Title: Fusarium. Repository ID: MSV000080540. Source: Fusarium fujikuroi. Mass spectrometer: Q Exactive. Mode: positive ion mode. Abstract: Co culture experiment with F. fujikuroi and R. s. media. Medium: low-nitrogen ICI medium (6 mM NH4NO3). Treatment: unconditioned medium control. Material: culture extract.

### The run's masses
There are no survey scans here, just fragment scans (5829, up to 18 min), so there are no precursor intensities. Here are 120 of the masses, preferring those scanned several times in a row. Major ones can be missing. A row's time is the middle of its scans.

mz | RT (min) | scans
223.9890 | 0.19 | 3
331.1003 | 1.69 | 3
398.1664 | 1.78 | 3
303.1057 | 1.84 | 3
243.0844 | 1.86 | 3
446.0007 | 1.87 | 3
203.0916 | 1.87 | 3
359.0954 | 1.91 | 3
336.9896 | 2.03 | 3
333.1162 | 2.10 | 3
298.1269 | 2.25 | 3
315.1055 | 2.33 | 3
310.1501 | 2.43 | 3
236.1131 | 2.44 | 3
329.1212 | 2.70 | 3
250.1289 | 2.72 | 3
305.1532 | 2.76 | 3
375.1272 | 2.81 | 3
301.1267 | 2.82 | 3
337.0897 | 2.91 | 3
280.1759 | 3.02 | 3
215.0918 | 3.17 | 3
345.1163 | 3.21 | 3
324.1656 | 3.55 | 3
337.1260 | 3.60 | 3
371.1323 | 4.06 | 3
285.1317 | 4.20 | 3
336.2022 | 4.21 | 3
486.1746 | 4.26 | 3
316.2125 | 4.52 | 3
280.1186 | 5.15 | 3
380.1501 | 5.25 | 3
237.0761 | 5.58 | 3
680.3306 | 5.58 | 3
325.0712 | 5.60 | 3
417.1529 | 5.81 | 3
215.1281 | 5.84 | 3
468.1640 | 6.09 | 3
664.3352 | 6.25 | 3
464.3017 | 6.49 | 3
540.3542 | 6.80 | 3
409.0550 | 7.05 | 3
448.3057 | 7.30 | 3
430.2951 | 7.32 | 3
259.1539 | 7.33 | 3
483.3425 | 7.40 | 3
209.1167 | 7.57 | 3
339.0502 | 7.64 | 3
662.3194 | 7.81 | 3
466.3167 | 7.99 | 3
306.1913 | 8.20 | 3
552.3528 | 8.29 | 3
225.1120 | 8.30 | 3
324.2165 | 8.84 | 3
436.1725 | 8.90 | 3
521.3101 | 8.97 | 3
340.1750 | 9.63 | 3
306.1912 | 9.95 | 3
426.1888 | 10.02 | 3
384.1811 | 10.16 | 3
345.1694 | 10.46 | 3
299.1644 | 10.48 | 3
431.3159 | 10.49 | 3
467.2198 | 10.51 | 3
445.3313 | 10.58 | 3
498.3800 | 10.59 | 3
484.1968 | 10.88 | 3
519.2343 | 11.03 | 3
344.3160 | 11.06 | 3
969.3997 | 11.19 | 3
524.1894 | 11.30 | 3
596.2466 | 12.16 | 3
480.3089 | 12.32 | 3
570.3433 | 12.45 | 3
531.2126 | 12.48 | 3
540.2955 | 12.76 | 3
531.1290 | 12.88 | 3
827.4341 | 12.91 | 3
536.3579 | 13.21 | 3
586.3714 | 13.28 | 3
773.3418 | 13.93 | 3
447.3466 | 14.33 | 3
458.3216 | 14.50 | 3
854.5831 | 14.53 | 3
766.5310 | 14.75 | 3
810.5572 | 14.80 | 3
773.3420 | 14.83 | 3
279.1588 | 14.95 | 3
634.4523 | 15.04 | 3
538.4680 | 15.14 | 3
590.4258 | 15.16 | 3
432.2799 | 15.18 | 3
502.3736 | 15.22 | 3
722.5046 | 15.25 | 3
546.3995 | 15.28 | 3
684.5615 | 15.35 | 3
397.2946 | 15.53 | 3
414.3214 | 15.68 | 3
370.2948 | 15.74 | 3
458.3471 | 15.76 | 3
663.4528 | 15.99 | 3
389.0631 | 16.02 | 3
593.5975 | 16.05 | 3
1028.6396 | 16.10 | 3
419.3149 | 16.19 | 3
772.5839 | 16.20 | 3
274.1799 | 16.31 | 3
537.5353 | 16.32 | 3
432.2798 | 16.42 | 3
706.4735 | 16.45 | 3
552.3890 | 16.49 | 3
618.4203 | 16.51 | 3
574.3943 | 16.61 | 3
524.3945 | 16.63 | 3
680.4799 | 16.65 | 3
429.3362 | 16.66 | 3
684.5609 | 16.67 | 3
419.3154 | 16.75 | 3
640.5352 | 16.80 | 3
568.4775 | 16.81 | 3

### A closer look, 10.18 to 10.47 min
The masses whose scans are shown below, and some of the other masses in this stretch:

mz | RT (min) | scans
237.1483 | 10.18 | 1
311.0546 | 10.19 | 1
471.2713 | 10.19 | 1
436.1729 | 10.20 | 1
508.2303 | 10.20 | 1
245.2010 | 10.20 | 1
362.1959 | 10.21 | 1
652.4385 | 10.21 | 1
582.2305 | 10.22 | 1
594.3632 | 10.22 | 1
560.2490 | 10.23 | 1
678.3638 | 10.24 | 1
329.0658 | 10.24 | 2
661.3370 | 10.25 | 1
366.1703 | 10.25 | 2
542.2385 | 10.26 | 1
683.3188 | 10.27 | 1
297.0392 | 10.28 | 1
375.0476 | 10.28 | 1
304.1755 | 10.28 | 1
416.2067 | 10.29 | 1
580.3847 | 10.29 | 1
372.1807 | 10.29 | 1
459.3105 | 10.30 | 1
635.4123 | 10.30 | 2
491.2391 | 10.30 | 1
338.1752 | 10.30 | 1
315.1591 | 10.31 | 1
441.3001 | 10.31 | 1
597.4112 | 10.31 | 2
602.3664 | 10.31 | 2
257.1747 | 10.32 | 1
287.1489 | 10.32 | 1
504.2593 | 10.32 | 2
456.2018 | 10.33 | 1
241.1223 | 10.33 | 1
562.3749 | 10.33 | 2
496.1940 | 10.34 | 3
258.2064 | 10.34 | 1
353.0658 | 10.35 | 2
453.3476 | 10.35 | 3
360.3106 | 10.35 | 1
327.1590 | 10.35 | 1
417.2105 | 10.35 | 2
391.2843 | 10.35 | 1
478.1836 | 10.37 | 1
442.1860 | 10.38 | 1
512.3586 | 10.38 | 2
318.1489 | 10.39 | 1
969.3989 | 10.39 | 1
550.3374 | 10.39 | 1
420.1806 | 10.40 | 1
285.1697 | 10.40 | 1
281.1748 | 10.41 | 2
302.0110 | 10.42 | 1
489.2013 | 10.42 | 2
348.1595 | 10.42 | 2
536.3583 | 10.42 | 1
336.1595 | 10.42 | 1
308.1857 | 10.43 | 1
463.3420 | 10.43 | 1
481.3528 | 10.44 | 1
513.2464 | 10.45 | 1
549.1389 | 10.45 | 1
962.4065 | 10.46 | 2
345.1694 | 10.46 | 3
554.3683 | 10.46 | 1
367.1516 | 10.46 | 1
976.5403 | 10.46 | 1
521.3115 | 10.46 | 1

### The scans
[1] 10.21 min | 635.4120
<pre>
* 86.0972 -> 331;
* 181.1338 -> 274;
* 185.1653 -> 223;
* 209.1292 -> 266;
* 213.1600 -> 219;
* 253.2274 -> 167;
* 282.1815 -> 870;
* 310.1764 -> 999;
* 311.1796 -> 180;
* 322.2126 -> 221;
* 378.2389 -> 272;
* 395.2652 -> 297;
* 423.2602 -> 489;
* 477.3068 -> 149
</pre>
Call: C32H55N6O7+; most likely C32H54N6O7 as [M+H]+. No structure assigned. Likely class: Carboxylic acids and derivatives.
Peak assignments: m/z 86.0972 C5H12N+ | m/z 181.1338 C10H17N2O+ | m/z 185.1653 C10H21N2O+ | m/z 209.1292 C11H17N2O2+ | m/z 213.1600 C11H21N2O2+ | m/z 253.2274 C15H29N2O+ | m/z 282.1815 C14H24N3O3+ | m/z 310.1764 C15H24N3O4+ | m/z 322.2126 C17H28N3O3+ | m/z 378.2389 C20H32N3O4+ | m/z 395.2652 C20H35N4O4+ | m/z 423.2602 C21H35N4O5+

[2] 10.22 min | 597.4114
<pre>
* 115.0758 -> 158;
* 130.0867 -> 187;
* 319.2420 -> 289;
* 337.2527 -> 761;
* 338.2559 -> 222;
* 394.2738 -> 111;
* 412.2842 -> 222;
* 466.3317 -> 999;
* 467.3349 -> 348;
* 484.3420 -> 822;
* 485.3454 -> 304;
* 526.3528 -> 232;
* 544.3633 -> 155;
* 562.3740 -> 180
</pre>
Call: C32H57N2O8+; most likely C32H53NO8 as [M+NH4]+. No structure assigned. Likely class: Steroids and steroid derivatives.
Peak assignments: m/z 115.0758 C6H11O2+ | m/z 130.0867 C6H12NO2+ | m/z 319.2420 C24H31+ | m/z 394.2738 C23H38O5+• | m/z 412.2842 C23H40O6+• | m/z 466.3317 C30H44NO3+ | m/z 484.3420 C30H46NO4+ | m/z 526.3528 C32H48NO5+ | m/z 544.3633 C32H50NO6+ (2 H2O + NH3 lost) | m/z 562.3740 C32H52NO7+ (H2O + NH3 lost)

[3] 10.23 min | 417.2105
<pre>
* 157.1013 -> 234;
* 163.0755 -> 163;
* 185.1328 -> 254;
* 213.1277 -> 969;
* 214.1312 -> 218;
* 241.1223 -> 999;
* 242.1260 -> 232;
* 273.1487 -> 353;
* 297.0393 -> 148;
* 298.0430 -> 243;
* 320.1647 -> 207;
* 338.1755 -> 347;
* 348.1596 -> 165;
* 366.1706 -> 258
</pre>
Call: C23H30NO6+; most likely C23H29NO6 as [M+H]+. No structure assigned. What was isolated is the M+1 isotope of that ion.

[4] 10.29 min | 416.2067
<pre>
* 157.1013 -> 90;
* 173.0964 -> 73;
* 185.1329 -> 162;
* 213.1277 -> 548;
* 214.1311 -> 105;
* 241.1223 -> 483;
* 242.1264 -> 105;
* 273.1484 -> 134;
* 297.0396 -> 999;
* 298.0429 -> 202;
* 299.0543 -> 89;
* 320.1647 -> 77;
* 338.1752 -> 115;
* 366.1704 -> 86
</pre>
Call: The ion is C23H30NO6+.
Peak assignments: m/z 157.1013 C12H13+ | m/z 173.0964 C12H13O+ | m/z 185.1329 C14H17+ | m/z 213.1277 C15H17O+ | m/z 241.1223 C16H17O2+ (C7H13NO4 lost) | m/z 273.1484 C17H21O3+ (C6H9NO3 lost) | m/z 320.1647 C21H22NO2+ | m/z 338.1752 C21H24NO3+ (C2H6O3 lost) | m/z 366.1704 C22H24NO4+

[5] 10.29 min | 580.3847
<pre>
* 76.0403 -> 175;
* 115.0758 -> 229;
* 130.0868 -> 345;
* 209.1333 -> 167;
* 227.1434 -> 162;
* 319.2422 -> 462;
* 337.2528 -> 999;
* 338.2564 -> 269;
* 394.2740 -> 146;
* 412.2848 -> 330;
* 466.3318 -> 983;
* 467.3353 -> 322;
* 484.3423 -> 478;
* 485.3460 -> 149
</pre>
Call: Appears at about the same time as scan 2, and the two masses fit one molecule, C32H53NO8, as [M+NH4]+ there and [M+H]+ here. That would make the ion C32H54NO8+.
Peak assignments: m/z 76.0403 C2H6NO2+ | m/z 115.0758 C6H11O2+ | m/z 130.0868 C6H12NO2+ | m/z 209.1333 C16H17+ | m/z 227.1434 C16H19O+ | m/z 394.2740 C23H38O5+• | m/z 412.2848 C23H40O6+• | m/z 466.3318 C30H44NO3+ | m/z 484.3423 C30H46NO4+

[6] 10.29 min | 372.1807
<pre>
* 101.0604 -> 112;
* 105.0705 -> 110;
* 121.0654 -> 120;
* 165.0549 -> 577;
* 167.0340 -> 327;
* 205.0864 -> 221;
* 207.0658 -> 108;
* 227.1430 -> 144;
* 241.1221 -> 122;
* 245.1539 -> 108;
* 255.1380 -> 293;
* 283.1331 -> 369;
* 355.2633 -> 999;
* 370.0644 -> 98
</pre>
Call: Tentative composition C21H26NO5+.
Peak assignments: m/z 101.0604 C5H9O2+ | m/z 105.0705 C8H9+ | m/z 121.0654 C8H9O+ | m/z 165.0549 C9H9O3+ | m/z 167.0340 C8H7O4+ | m/z 205.0864 C12H13O3+ (C9H13NO2 lost) | m/z 207.0658 C11H11O4+ (C10H15NO lost) | m/z 227.1430 C16H19O+ (C5H7NO4 lost) | m/z 241.1221 C16H17O2+ (C5H9NO3 lost) | m/z 245.1539 C16H21O2+ (C5H5NO3 lost) | m/z 255.1380 C17H19O2+ (C4H7NO3 lost) | m/z 283.1331 C18H19O3+ (C3H7NO2 lost)

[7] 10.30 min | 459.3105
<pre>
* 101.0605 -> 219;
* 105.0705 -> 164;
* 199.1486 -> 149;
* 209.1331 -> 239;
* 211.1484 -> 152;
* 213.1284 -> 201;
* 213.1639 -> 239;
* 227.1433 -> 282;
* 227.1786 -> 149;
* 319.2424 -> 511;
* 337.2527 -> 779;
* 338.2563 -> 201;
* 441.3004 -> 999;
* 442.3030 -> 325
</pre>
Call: The ion is C28H43O5+.
Peak assignments: m/z 101.0605 C5H9O2+ | m/z 105.0705 C8H9+ | m/z 199.1486 C15H19+ | m/z 209.1331 C16H17+ | m/z 211.1484 C16H19+ | m/z 213.1284 C15H17O+ | m/z 213.1639 C16H21+ | m/z 227.1433 C16H19O+ | m/z 337.2527 C24H33O+ (C4H10O4 lost) | m/z 441.3004 C28H41O4+ (H2O lost)

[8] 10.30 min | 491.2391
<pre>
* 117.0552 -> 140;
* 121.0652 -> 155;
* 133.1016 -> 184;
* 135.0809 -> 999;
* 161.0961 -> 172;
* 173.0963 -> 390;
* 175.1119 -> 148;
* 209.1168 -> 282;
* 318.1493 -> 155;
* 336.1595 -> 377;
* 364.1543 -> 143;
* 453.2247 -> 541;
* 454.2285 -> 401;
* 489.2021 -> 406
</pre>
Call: Tentative composition C25H35N2O8+. This ion alone may not settle the call.
Peak assignments: m/z 117.0552 C5H9O3+ | m/z 121.0652 C8H9O+ | m/z 133.1016 C10H13+ | m/z 135.0809 C9H11O+ | m/z 161.0961 C11H13O+ | m/z 173.0963 C12H13O+ | m/z 175.1119 C12H15O+ | m/z 336.1595 C18H24O6+• | m/z 364.1543 C22H22NO4+ | m/z 453.2247 C22H33N2O8+ (C3H2 lost)

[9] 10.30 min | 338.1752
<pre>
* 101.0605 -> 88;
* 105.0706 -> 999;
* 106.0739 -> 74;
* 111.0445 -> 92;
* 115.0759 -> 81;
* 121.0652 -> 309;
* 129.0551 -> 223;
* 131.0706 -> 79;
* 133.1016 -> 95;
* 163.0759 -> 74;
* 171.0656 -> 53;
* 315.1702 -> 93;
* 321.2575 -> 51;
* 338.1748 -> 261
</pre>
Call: The ion is C21H24NO3+.
Peak assignments: m/z 101.0605 C5H9O2+ | m/z 105.0706 C8H9+ | m/z 111.0445 C6H7O2+ | m/z 115.0759 C6H11O2+ | m/z 121.0652 C8H9O+ | m/z 129.0551 C6H9O3+ | m/z 131.0706 C6H11O3+ | m/z 133.1016 C10H13+ | m/z 163.0759 C10H11O2+ (C11H13NO lost) | m/z 338.1748 C21H24NO3+ precursor

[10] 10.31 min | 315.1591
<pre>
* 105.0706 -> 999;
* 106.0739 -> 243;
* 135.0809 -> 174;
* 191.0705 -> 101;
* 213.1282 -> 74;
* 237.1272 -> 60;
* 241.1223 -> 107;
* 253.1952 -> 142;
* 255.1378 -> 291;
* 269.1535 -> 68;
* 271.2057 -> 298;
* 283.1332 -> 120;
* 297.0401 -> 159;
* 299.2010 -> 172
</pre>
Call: The ion is C19H23O4+.
Peak assignments: m/z 105.0706 C8H9+ | m/z 135.0809 C9H11O+ (C10H12O3 lost) | m/z 191.0705 C11H11O3+ (C8H12O lost) | m/z 213.1282 C15H17O+ (C4H6O3 lost) | m/z 237.1272 C17H17O+ (C2H6O3 lost) | m/z 241.1223 C16H17O2+ (C3H6O2 lost) | m/z 255.1378 C17H19O2+ (C2H4O2 lost) | m/z 269.1535 C18H21O2+ (CH2O2 lost) | m/z 283.1332 C18H19O3+ (CH4O lost)

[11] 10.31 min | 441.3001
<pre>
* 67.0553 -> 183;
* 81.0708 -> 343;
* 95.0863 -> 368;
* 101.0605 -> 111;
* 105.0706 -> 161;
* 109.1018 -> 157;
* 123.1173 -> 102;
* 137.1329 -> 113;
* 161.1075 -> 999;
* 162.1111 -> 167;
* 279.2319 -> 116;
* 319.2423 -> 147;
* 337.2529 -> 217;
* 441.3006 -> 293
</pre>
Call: The ion is C28H41O4+. This ion alone may not settle the call.
Peak assignments: m/z 67.0553 C5H7+ | m/z 81.0708 C6H9+ | m/z 95.0863 C7H11+ | m/z 101.0605 C5H9O2+ | m/z 105.0706 C8H9+ | m/z 109.1018 C8H13+ | m/z 123.1173 C9H15+ | m/z 137.1329 C10H17+ | m/z 279.2319 C18H31O2+ (C10H10O2 lost) | m/z 319.2423 C24H31+ (C4H10O4 lost) | m/z 337.2529 C24H33O+ (C4H8O3 lost) | m/z 441.3006 C28H41O4+ precursor

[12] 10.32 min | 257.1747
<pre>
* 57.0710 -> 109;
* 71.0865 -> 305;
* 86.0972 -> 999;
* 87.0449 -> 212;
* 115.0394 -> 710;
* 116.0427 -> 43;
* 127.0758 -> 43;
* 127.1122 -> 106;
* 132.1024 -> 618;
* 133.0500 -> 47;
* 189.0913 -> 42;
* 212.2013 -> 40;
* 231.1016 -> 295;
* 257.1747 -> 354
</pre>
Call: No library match. Formula: undetermined. Small ions: 127.1122 C8H15O+, 115.0394 C5H7O3+, 87.0449 C4H7O2+, 86.0972 C5H12N+, 71.0865 C5H11+. Possible markers: 86.0972 (leucine or isoleucine immonium).

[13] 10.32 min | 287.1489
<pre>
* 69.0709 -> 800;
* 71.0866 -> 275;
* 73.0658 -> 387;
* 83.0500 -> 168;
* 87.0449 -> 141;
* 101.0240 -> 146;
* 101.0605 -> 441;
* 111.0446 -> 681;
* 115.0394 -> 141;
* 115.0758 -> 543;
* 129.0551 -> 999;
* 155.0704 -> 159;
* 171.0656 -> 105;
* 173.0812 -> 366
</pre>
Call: Tentative composition C14H23O6+.
Peak assignments: m/z 69.0709 C5H9+ | m/z 71.0866 C5H11+ | m/z 73.0658 C4H9O+ | m/z 83.0500 C5H7O+ | m/z 87.0449 C4H7O2+ | m/z 101.0240 C4H5O3+ (C10H18O3 lost) | m/z 101.0605 C5H9O2+ (C9H14O4 lost) | m/z 111.0446 C6H7O2+ (C8H16O4 lost) | m/z 115.0394 C5H7O3+ (C9H16O3 lost) | m/z 115.0758 C6H11O2+ (C8H12O4 lost) | m/z 129.0551 C6H9O3+ (C8H14O3 lost) | m/z 155.0704 C8H11O3+ (C6H12O3 lost) | m/z 171.0656 C8H11O4+ (C6H12O2 lost) | m/z 173.0812 C8H13O4+ (C6H10O2 lost)

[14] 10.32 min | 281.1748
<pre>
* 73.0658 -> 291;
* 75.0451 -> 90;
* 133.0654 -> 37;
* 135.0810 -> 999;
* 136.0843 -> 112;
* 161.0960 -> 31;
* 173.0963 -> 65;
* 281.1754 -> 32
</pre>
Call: The ion is C16H25O4+.
Peak assignments: m/z 73.0658 C4H9O+ | m/z 75.0451 C3H7O2+ | m/z 135.0810 C9H11O+ (C7H14O3 lost) | m/z 281.1754 C16H25O4+ precursor

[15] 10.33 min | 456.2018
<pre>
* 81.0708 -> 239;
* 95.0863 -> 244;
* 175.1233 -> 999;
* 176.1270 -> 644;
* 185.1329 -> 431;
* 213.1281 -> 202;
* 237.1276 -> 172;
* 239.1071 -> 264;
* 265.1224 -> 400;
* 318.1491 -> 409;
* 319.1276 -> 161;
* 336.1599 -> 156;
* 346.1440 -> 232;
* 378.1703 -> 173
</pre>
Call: Tentative composition C25H30NO7+. This ion alone may not settle the call.
Peak assignments: m/z 81.0708 C6H9+ | m/z 95.0863 C7H11+ | m/z 185.1329 C14H17+ | m/z 213.1281 C15H17O+ | m/z 237.1276 C17H17O+ | m/z 239.1071 C16H15O2+ | m/z 265.1224 C18H17O2+ (C7H13NO5 lost) | m/z 318.1491 C21H20NO2+ (C4H10O5 lost) | m/z 336.1599 C21H22NO3+ (C4H8O4 lost) | m/z 346.1440 C22H20NO3+ | m/z 378.1703 C23H24NO4+ (C2H6O3 lost)

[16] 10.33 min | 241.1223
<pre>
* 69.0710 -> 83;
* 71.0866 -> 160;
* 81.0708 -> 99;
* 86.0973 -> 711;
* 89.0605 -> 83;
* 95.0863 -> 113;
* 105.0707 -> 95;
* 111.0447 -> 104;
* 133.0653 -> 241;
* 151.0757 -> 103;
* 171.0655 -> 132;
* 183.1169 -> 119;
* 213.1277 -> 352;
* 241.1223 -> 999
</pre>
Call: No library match. Formula: undetermined. Neutral losses: CO to 213.1277. Small ions: 111.0447 C6H7O2+, 105.0707 C8H9+, 95.0863 C7H11+, 89.0605 C4H9O2+, 86.0973 C5H12N+, 81.0708 C6H9+. Possible markers: 86.0973 (leucine or isoleucine immonium).

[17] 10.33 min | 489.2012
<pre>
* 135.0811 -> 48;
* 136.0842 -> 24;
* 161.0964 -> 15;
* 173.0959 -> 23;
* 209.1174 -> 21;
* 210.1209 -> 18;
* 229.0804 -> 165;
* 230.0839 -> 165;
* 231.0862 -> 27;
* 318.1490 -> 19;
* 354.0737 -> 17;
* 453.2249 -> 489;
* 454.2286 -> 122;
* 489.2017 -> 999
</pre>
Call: C25H35ClNaO6+; most likely C25H35ClO6 as [M+Na]+. No structure assigned.
Peak assignments: m/z 135.0811 C9H11O+ | m/z 173.0959 C12H13O+ | m/z 209.1174 C12H17O3+ | m/z 453.2249 C25H34NaO6+ (HCl lost) | m/z 489.2017 C25H35ClNaO6+ precursor
Ranked candidates for C25H35ClO6 [M+Na]+: 0.12 CC(C)(c1ccc(OCC(O)CO)cc1)c1ccc(OCC(O)COCCCCCl)cc1 (in silico) | 0.11 CC(C)(c1ccc(OCC(O)CCl)cc1)c1ccc(OCC(O)COCCCCO)cc1 | 0.77 none of these

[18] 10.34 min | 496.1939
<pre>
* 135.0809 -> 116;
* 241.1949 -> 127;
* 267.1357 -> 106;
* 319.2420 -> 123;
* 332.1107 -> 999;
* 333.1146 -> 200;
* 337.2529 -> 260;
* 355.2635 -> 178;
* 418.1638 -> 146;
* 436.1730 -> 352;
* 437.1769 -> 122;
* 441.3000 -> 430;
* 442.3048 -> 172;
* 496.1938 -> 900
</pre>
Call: C25H31NNaO8+; most likely C25H31NO8 as [M+Na]+. No structure assigned.
Peak assignments: m/z 135.0809 C9H11O+ | m/z 241.1949 C18H25+ | m/z 267.1357 C16H20NaO2+ | m/z 332.1107 C15H19NNaO6+ (C10H12O2 lost) | m/z 418.1638 C23H25NNaO5+ (C2H6O3 lost) | m/z 436.1730 C23H27NNaO6+ (C2H4O2 lost) | m/z 496.1938 C25H31NNaO8+ precursor

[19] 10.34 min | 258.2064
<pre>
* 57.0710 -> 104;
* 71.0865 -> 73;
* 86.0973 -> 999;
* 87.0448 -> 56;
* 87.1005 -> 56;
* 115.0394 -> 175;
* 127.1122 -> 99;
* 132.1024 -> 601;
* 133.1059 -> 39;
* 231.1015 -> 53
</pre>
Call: [M+H]+, C14H27NO3, CCCCCCCC(=O)NC(CC(C)C)C(=O)O, Leu-C8:0 [level 2] Regioisomers cannot be ruled out by MS2.
Peak assignments: m/z 57.0710 C4H9+ | m/z 86.0973 C5H12N+ (C9H16O3 lost) | m/z 127.1122 C8H15O+ (C6H13NO2 lost) | m/z 132.1024 C6H14NO2+ (C8H14O lost)

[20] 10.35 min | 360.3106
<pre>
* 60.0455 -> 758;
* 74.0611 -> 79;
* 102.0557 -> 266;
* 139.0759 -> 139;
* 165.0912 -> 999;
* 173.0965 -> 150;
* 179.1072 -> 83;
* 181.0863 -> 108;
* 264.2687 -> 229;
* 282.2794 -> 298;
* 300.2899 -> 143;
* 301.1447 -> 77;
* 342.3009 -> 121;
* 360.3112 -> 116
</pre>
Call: Likely the lipid Cer 20:0;O3 (C20H41NO4, [M+H]+).
Peak assignments: m/z 60.0455 C2H6NO+ | m/z 74.0611 C3H8NO+ | m/z 102.0557 C4H8NO2+ | m/z 139.0759 C8H11O2+ | m/z 165.0912 C10H13O2+ | m/z 179.1072 C11H15O2+ | m/z 264.2687 C18H34N+ | m/z 282.2794 C18H36NO+ (C2H6O3 lost) | m/z 300.2899 C18H38NO2+ (C2H4O2 lost) | m/z 342.3009 C20H40NO3+ (H2O lost) | m/z 360.3112 C20H42NO4+ precursor

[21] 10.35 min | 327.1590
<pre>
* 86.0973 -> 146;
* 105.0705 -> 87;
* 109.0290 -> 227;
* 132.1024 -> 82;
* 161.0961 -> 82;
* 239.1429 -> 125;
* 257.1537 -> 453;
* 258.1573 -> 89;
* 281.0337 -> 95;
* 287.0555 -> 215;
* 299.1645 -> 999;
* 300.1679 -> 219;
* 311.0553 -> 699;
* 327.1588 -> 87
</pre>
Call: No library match. Formula: undetermined. Neutral losses: CO to 299.1645. Small ions: 132.1024 C6H14NO2+, 109.0290 C6H5O2+, 105.0705 C8H9+, 86.0973 C5H12N+.

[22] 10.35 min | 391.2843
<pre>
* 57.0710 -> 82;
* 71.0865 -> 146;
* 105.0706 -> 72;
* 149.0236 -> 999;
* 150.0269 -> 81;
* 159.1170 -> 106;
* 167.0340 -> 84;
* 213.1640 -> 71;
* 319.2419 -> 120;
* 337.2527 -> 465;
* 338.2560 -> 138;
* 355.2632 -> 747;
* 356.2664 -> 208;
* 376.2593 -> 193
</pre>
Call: The ion is C24H39O4+.
Peak assignments: m/z 57.0710 C4H9+ | m/z 71.0865 C5H11+ | m/z 105.0706 C8H9+ | m/z 149.0236 C8H5O3+ | m/z 159.1170 C12H15+ | m/z 167.0340 C8H7O4+ | m/z 213.1640 C16H21+ (C8H18O4 lost) | m/z 319.2419 C24H31+ | m/z 337.2527 C24H33O+ (3 H2O lost) | m/z 355.2632 C24H35O2+ (2 H2O lost)

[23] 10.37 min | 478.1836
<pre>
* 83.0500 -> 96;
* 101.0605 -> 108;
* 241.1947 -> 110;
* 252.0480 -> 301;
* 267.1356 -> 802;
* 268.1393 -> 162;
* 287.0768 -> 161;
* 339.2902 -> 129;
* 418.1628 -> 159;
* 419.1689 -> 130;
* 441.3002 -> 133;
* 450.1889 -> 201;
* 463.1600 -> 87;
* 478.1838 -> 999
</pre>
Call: The ion is C25H29NNaO7+. This ion alone may not settle the call.
Peak assignments: m/z 83.0500 C5H7O+ | m/z 101.0605 C5H9O2+ | m/z 241.1947 C18H25+ | m/z 252.0480 C9H11NNaO6+ | m/z 267.1356 C16H20NaO2+ | m/z 287.0768 C13H14NNaO5+• | m/z 418.1628 C23H25NNaO5+ (C2H4O2 lost) | m/z 450.1889 C24H29NNaO6+ (CO lost) | m/z 463.1600 C24H26NNaO7+• | m/z 478.1838 C25H29NNaO7+ precursor

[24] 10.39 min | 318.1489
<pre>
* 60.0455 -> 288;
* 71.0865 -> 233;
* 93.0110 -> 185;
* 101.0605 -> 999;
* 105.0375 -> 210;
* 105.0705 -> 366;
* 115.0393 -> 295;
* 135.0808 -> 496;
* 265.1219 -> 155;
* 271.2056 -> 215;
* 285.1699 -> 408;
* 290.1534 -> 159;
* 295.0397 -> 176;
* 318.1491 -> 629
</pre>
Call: The ion is C21H20NO2+. This ion alone may not settle the call.
Peak assignments: m/z 60.0455 C2H6NO+ | m/z 71.0865 C5H11+ | m/z 101.0605 C5H9O2+ | m/z 105.0705 C8H9+ | m/z 135.0808 C9H11O+ (C12H9NO lost) | m/z 265.1219 C18H17O2+ (C3H3N lost) | m/z 290.1534 C20H20NO+ (CO lost) | m/z 318.1491 C21H20NO2+ precursor

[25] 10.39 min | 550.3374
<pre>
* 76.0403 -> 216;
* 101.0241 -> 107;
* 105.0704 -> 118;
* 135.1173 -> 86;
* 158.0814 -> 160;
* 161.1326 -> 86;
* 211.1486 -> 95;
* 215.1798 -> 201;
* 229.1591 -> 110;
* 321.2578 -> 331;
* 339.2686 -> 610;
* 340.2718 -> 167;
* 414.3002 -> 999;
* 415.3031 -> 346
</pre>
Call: C30H48NO8+; most likely C30H47NO8 as [M+H]+. No structure assigned. Likely class: Steroids and steroid derivatives.
Peak assignments: m/z 76.0403 C2H6NO2+ | m/z 101.0241 C4H5O3+ | m/z 105.0704 C8H9+ | m/z 135.1173 C10H15+ | m/z 158.0814 C7H12NO3+ | m/z 161.1326 C12H17+ | m/z 211.1486 C16H19+ | m/z 215.1798 C16H23+ | m/z 229.1591 C16H21O+ | m/z 321.2578 C24H33+ | m/z 339.2686 C24H35O+ | m/z 414.3002 C26H40NO3+ (C4H8O5 lost)
Ranked candidates for C30H47NO8 [M+H]+: 0.16 CC(CCC(=O)NCC(=O)O)C1CCC2C3CCC4CC(OC(=O)CCC(=O)O)CCC4(C)C3CC(O)C12C (in silico) | 0.84 none of these

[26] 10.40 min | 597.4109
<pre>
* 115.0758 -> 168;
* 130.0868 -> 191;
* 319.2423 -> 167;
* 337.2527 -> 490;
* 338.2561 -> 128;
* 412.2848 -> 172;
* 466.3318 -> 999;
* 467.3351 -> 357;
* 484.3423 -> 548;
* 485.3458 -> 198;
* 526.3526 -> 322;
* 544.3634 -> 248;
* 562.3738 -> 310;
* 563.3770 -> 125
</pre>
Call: C32H57N2O8+; most likely C32H53NO8 as [M+NH4]+. No structure assigned.
Peak assignments: m/z 115.0758 C6H11O2+ | m/z 130.0868 C6H12NO2+ | m/z 319.2423 C24H31+ | m/z 412.2848 C23H40O6+• | m/z 466.3318 C30H44NO3+ | m/z 484.3423 C30H46NO4+ | m/z 526.3526 C32H48NO5+ | m/z 544.3634 C32H50NO6+ (2 H2O + NH3 lost) | m/z 562.3738 C32H52NO7+ (H2O + NH3 lost)

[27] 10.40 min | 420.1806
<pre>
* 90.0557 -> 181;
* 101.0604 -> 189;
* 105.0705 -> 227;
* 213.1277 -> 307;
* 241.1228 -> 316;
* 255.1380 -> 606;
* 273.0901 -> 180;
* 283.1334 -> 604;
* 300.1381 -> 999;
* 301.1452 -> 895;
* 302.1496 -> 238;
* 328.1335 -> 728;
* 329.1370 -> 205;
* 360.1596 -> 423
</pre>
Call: C25H26NO5+; most likely C25H25NO5 as [M+H]+. No structure assigned.
Peak assignments: m/z 90.0557 C3H8NO2+ | m/z 101.0604 C5H9O2+ | m/z 105.0705 C8H9+ | m/z 213.1277 C15H17O+ | m/z 241.1228 C16H17O2+ (C9H9NO3 lost) | m/z 255.1380 C17H19O2+ (C8H7NO3 lost) | m/z 283.1334 C18H19O3+ (C7H7NO2 lost) | m/z 300.1381 C21H18NO+ (C4H8O4 lost) | m/z 301.1452 C18H21O4+ (C7H5NO lost) | m/z 328.1335 C22H18NO2+ (C3H8O3 lost) | m/z 360.1596 C23H22NO3+ (C2H4O2 lost)

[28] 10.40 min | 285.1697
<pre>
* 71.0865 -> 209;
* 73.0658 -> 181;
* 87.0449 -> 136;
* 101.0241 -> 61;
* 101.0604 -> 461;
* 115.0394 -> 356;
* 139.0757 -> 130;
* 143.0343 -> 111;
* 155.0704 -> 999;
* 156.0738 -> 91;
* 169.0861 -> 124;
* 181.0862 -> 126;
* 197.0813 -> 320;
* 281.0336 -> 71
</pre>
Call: Tentative composition C15H25O5+. A better scan would help confirm this.
Peak assignments: m/z 71.0865 C5H11+ | m/z 73.0658 C4H9O+ | m/z 87.0449 C4H7O2+ (C11H18O3 lost) | m/z 101.0241 C4H5O3+ (C11H20O2 lost) | m/z 101.0604 C5H9O2+ (C10H16O3 lost) | m/z 115.0394 C5H7O3+ (C10H18O2 lost) | m/z 139.0757 C8H11O2+ (C7H14O3 lost) | m/z 143.0343 C6H7O4+ (C9H18O lost) | m/z 155.0704 C8H11O3+ (C7H14O2 lost) | m/z 169.0861 C9H13O3+ (C6H12O2 lost) | m/z 181.0862 C10H13O3+ (C5H12O2 lost) | m/z 197.0813 C10H13O4+ (C5H12O lost)

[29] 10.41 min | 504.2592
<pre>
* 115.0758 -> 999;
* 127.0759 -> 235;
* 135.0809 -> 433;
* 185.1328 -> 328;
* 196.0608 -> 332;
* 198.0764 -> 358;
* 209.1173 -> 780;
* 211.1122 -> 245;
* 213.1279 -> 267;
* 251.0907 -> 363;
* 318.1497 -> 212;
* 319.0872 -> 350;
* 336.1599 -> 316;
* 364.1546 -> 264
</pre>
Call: C27H38NO8+; most likely C27H37NO8 as [M+H]+. No structure assigned.
Peak assignments: m/z 115.0758 C6H11O2+ | m/z 127.0759 C7H11O2+ | m/z 135.0809 C9H11O+ | m/z 185.1328 C14H17+ | m/z 196.0608 C9H10NO4+ | m/z 198.0764 C9H12NO4+ | m/z 209.1173 C12H17O3+ | m/z 211.1122 C15H15O+ | m/z 213.1279 C15H17O+ | m/z 364.1546 C19H24O7+•

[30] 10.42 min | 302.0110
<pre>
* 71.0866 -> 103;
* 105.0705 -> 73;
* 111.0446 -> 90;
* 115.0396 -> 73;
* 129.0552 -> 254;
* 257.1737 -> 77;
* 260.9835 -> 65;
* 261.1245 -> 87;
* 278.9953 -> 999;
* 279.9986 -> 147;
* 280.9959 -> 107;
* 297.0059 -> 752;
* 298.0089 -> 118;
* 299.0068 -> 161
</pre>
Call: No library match. Formula: undetermined.

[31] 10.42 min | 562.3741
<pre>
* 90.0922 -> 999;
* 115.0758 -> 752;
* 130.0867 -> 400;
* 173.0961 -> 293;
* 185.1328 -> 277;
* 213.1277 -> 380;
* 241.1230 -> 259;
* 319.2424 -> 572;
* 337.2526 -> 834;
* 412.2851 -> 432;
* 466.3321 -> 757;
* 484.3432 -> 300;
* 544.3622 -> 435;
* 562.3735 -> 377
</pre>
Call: Comes out with scan 2, and the two masses fit one molecule, C32H53NO8, as [M+NH4]+ there and [M+H-H2O]+ here. So this ion is probably C32H52NO7+.
Peak assignments: m/z 90.0922 C4H12NO+ | m/z 115.0758 C6H11O2+ | m/z 130.0867 C6H12NO2+ | m/z 173.0961 C12H13O+ | m/z 185.1328 C14H17+ | m/z 213.1277 C15H17O+ | m/z 241.1230 C16H17O2+ | m/z 337.2526 C24H33O+ | m/z 412.2851 C26H38NO3+ (C6H14O4 lost) | m/z 466.3321 C30H44NO3+ | m/z 484.3432 C30H46NO4+ (C2H6O3 lost) | m/z 562.3735 C32H52NO7+ precursor

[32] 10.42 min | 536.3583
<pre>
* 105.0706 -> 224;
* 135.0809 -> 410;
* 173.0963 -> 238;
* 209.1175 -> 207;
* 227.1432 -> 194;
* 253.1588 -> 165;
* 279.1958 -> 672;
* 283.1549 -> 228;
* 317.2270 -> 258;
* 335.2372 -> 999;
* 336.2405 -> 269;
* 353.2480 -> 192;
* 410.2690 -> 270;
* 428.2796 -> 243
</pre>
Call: C30H50NO7+; most likely C30H49NO7 as [M+H]+. No structure assigned. A better scan would help confirm this.
Peak assignments: m/z 105.0706 C8H9+ | m/z 135.0809 C9H11O+ | m/z 173.0963 C12H13O+ | m/z 209.1175 C12H17O3+ | m/z 227.1432 C16H19O+ | m/z 253.1588 C18H21O+ | m/z 279.1958 C17H27O3+ | m/z 283.1549 C15H23O5+ | m/z 410.2690 C23H38O6+• | m/z 428.2796 C23H40O7+•

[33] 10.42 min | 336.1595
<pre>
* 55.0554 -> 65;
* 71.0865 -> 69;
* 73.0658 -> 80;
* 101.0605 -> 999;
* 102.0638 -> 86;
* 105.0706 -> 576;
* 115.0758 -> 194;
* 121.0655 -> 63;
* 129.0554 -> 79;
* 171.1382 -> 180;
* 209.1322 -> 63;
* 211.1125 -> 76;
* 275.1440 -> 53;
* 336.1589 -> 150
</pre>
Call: The ion is C21H22NO3+.
Peak assignments: m/z 71.0865 C5H11+ | m/z 73.0658 C4H9O+ | m/z 101.0605 C5H9O2+ | m/z 105.0706 C8H9+ | m/z 115.0758 C6H11O2+ | m/z 121.0655 C8H9O+ | m/z 129.0554 C6H9O3+ | m/z 209.1322 C16H17+ (C5H5NO3 lost) | m/z 211.1125 C15H15O+ (C6H7NO2 lost) | m/z 275.1440 C20H19O+ (CH3NO2 lost) | m/z 336.1589 C21H22NO3+ precursor

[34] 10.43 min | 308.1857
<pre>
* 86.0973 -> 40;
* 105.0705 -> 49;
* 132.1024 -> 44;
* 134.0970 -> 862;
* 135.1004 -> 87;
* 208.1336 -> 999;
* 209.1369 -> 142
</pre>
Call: C17H26NO4+; most likely C17H25NO4 as [M+H]+. No structure assigned. Likely class: Carboxylic acids and derivatives.
Peak assignments: m/z 86.0973 C5H12N+ | m/z 105.0705 C8H9+ | m/z 132.1024 C6H14NO2+ (C11H12O2 lost) | m/z 134.0970 C9H12N+ (C8H14O4 lost) | m/z 208.1336 C12H18NO2+ (C5H8O2 lost)

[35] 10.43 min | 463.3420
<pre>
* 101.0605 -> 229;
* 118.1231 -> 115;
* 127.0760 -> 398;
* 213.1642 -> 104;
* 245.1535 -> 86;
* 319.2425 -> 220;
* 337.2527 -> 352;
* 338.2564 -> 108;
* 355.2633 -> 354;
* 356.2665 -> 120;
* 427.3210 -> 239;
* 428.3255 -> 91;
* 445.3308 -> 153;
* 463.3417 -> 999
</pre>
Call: [M+H-H2O]+ of C28H48O6; probably CCC(O)COC(=O)CCC(C)C1CCC2C3C(O)CC4CC(O)CCC4(C)C3CC(O)C12C or a near isomer.
Peak assignments: m/z 101.0605 C5H9O2+ | m/z 127.0760 C7H11O2+ | m/z 213.1642 C16H21+ | m/z 245.1535 C16H21O2+ | m/z 427.3210 C28H43O3+ (2 H2O lost) | m/z 445.3308 C28H45O4+ (H2O lost) | m/z 463.3417 C28H47O5+ precursor
Ranked candidates for C28H48O6 [M+H-H2O]+: 0.05 CCC(O)COC(=O)CCC(C)C1CCC2C3C(O)CC4CC(O)CCC4(C)C3CC(O)C12C | 0.03 CC(O)C(C)OC(=O)CCC(C)C1CCC2C3C(O)CC4CC(O)CCC4(C)C3CC(O)C12C | 0.03 CCC(CO)OC(=O)CCC(C)C1CCC2C3C(O)CC4CC(O)CCC4(C)C3CC(O)C12C | 0.89 none of these

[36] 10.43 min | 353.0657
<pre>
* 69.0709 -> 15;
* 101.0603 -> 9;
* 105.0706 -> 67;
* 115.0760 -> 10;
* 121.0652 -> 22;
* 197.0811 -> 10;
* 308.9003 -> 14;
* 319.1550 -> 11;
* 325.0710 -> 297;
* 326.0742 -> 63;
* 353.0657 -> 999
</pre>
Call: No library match. Candidate ion formulas, none certain: C19H13O7+, score 0.82. Neutral losses: CO to 325.0710. Small ions: 121.0652 C8H9O+, 105.0706 C8H9+.

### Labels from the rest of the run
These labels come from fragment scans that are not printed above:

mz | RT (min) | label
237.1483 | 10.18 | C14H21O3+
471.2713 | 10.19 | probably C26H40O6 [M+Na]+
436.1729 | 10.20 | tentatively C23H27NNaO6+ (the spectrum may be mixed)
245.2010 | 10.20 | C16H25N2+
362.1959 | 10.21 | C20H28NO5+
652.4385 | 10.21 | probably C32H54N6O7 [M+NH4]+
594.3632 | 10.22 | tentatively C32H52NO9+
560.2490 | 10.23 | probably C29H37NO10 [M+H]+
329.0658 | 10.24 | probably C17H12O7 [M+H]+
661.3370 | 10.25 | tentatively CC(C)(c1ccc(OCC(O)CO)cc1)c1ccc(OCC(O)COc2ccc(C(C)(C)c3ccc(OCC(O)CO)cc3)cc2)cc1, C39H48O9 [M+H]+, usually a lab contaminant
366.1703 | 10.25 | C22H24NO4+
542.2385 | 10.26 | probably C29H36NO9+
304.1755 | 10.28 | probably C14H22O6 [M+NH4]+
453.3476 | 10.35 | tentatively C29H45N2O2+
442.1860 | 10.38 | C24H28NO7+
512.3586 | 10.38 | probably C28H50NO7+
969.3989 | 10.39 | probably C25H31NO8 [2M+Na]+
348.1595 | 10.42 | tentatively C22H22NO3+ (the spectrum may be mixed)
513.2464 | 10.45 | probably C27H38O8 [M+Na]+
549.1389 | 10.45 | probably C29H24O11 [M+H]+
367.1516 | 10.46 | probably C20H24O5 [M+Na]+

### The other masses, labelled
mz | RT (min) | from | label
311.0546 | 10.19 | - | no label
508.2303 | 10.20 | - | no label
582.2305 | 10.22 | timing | probably [M+Na]+ of the molecule that gives 560.2490 (C29H37NO10)
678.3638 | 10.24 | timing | probably [M+NH4]+ of the molecule that gives 661.3370 (C39H48O9), usually a lab contaminant
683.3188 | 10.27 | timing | probably [M+Na]+ of the molecule that gives 661.3370 (C39H48O9), usually a lab contaminant
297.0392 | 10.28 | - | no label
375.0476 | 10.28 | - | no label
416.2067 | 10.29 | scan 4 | C23H30NO6+
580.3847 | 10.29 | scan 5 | probably C32H53NO8 [M+H]+
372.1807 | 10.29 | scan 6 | tentatively C21H26NO5+
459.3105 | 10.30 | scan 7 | C28H43O5+
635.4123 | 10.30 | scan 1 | probably C32H54N6O7 [M+H]+
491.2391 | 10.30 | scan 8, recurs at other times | tentatively C25H35N2O8+ (perhaps background, or a peak's tail)
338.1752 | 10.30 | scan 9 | C21H24NO3+
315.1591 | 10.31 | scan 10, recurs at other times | C19H23O4+ (perhaps background, or a peak's tail)
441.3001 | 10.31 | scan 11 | probably C28H41O4+
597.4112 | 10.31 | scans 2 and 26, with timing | probably [M+NH4]+ of the molecule that gives 580.3847 (C32H53NO8)
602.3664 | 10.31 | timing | probably [M+Na]+ of the molecule that gives 580.3847 (C32H53NO8)
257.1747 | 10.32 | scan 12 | no label
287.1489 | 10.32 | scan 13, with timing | probably [M+H]+ of the molecule that gives 304.1755 (C14H22O6)
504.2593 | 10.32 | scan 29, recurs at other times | probably C27H37NO8 [M+H]+ (perhaps background, or a peak's tail)
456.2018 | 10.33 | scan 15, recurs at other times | tentatively C25H30NO7+ (perhaps background, or a peak's tail)
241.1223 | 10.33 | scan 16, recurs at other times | no label (perhaps background, or a peak's tail)
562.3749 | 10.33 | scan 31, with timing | probably [M+H-H2O]+ of the molecule that gives 580.3847 (C32H53NO8)
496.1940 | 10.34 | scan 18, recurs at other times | probably C25H31NO8 [M+Na]+ (perhaps background, or a peak's tail)
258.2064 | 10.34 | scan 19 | putatively Leu-C8:0 or an isomer, C14H27NO3 [M+H]+
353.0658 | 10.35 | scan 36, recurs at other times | no label (perhaps background, or a peak's tail)
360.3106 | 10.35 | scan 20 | likely Cer 20:0;O3, C20H41NO4 [M+H]+
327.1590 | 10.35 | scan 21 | no label
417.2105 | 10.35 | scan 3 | perhaps an isotope peak of C23H30NO6+
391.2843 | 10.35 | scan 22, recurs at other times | C24H39O4+ (perhaps background, or a peak's tail)
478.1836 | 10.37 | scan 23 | probably C25H29NNaO7+
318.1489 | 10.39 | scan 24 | probably C21H20NO2+
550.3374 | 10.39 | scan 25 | probably C30H47NO8 [M+H]+
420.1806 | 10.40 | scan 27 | probably C25H25NO5 [M+H]+
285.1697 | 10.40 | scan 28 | tentatively C15H25O5+
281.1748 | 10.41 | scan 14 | C16H25O4+
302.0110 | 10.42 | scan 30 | no label
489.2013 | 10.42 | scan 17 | probably C25H35ClO6 [M+Na]+
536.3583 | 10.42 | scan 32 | probably C30H49NO7 [M+H]+
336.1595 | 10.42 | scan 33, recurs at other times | C21H22NO3+ (perhaps background, or a peak's tail)
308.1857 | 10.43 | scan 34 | probably C17H25NO4 [M+H]+
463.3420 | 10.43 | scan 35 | likely CCC(O)COC(=O)CCC(C)C1CCC2C3C(O)CC4CC(O)CCC4(C)C3CC(O)C12C or an isomer, C28H48O6 [M+H-H2O]+
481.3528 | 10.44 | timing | probably [M+H]+ of the molecule that gives 463.3420 (C28H48O6)
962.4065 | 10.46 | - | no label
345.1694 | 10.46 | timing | probably [M+H]+ of the molecule that gives 367.1516 (C20H24O5)
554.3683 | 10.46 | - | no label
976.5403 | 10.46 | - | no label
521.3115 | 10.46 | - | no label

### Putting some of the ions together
- At 10.23 min, 2 masses probably come from one molecule, C29H37NO10: 560.2490 [M+H]+ and 582.2305 [M+Na]+.
- At 10.25 min, 3 masses probably come from one molecule, tentatively CC(C)(c1ccc(OCC(O)CO)cc1)c1ccc(OCC(O)COc2ccc(C(C)(C)c3ccc(OCC(O)CO)cc3)cc2)cc1 (C39H48O9), usually a lab contaminant: 661.3370 [M+H]+, 683.3188 [M+Na]+ and 678.3638 [M+NH4]+.
- At 10.28 min, 2 masses probably come from one molecule, C14H22O6: 304.1755 [M+NH4]+ and 287.1489 [M+H]+.
- At 10.29 min, 4 masses probably come from one molecule, C32H53NO8: 580.3847 [M+H]+, 602.3664 [M+Na]+, 597.4112 [M+NH4]+ and 562.3749 [M+H-H2O]+.
- At 10.43 min, 2 masses probably come from one molecule, likely CCC(O)COC(=O)CCC(C)C1CCC2C3C(O)CC4CC(O)CCC4(C)C3CC(O)C12C or an isomer (C28H48O6): 463.3420 [M+H-H2O]+ and 481.3528 [M+H]+.
- At 10.46 min, 2 masses probably come from one molecule, C20H24O5: 367.1516 [M+Na]+ and 345.1694 [M+H]+.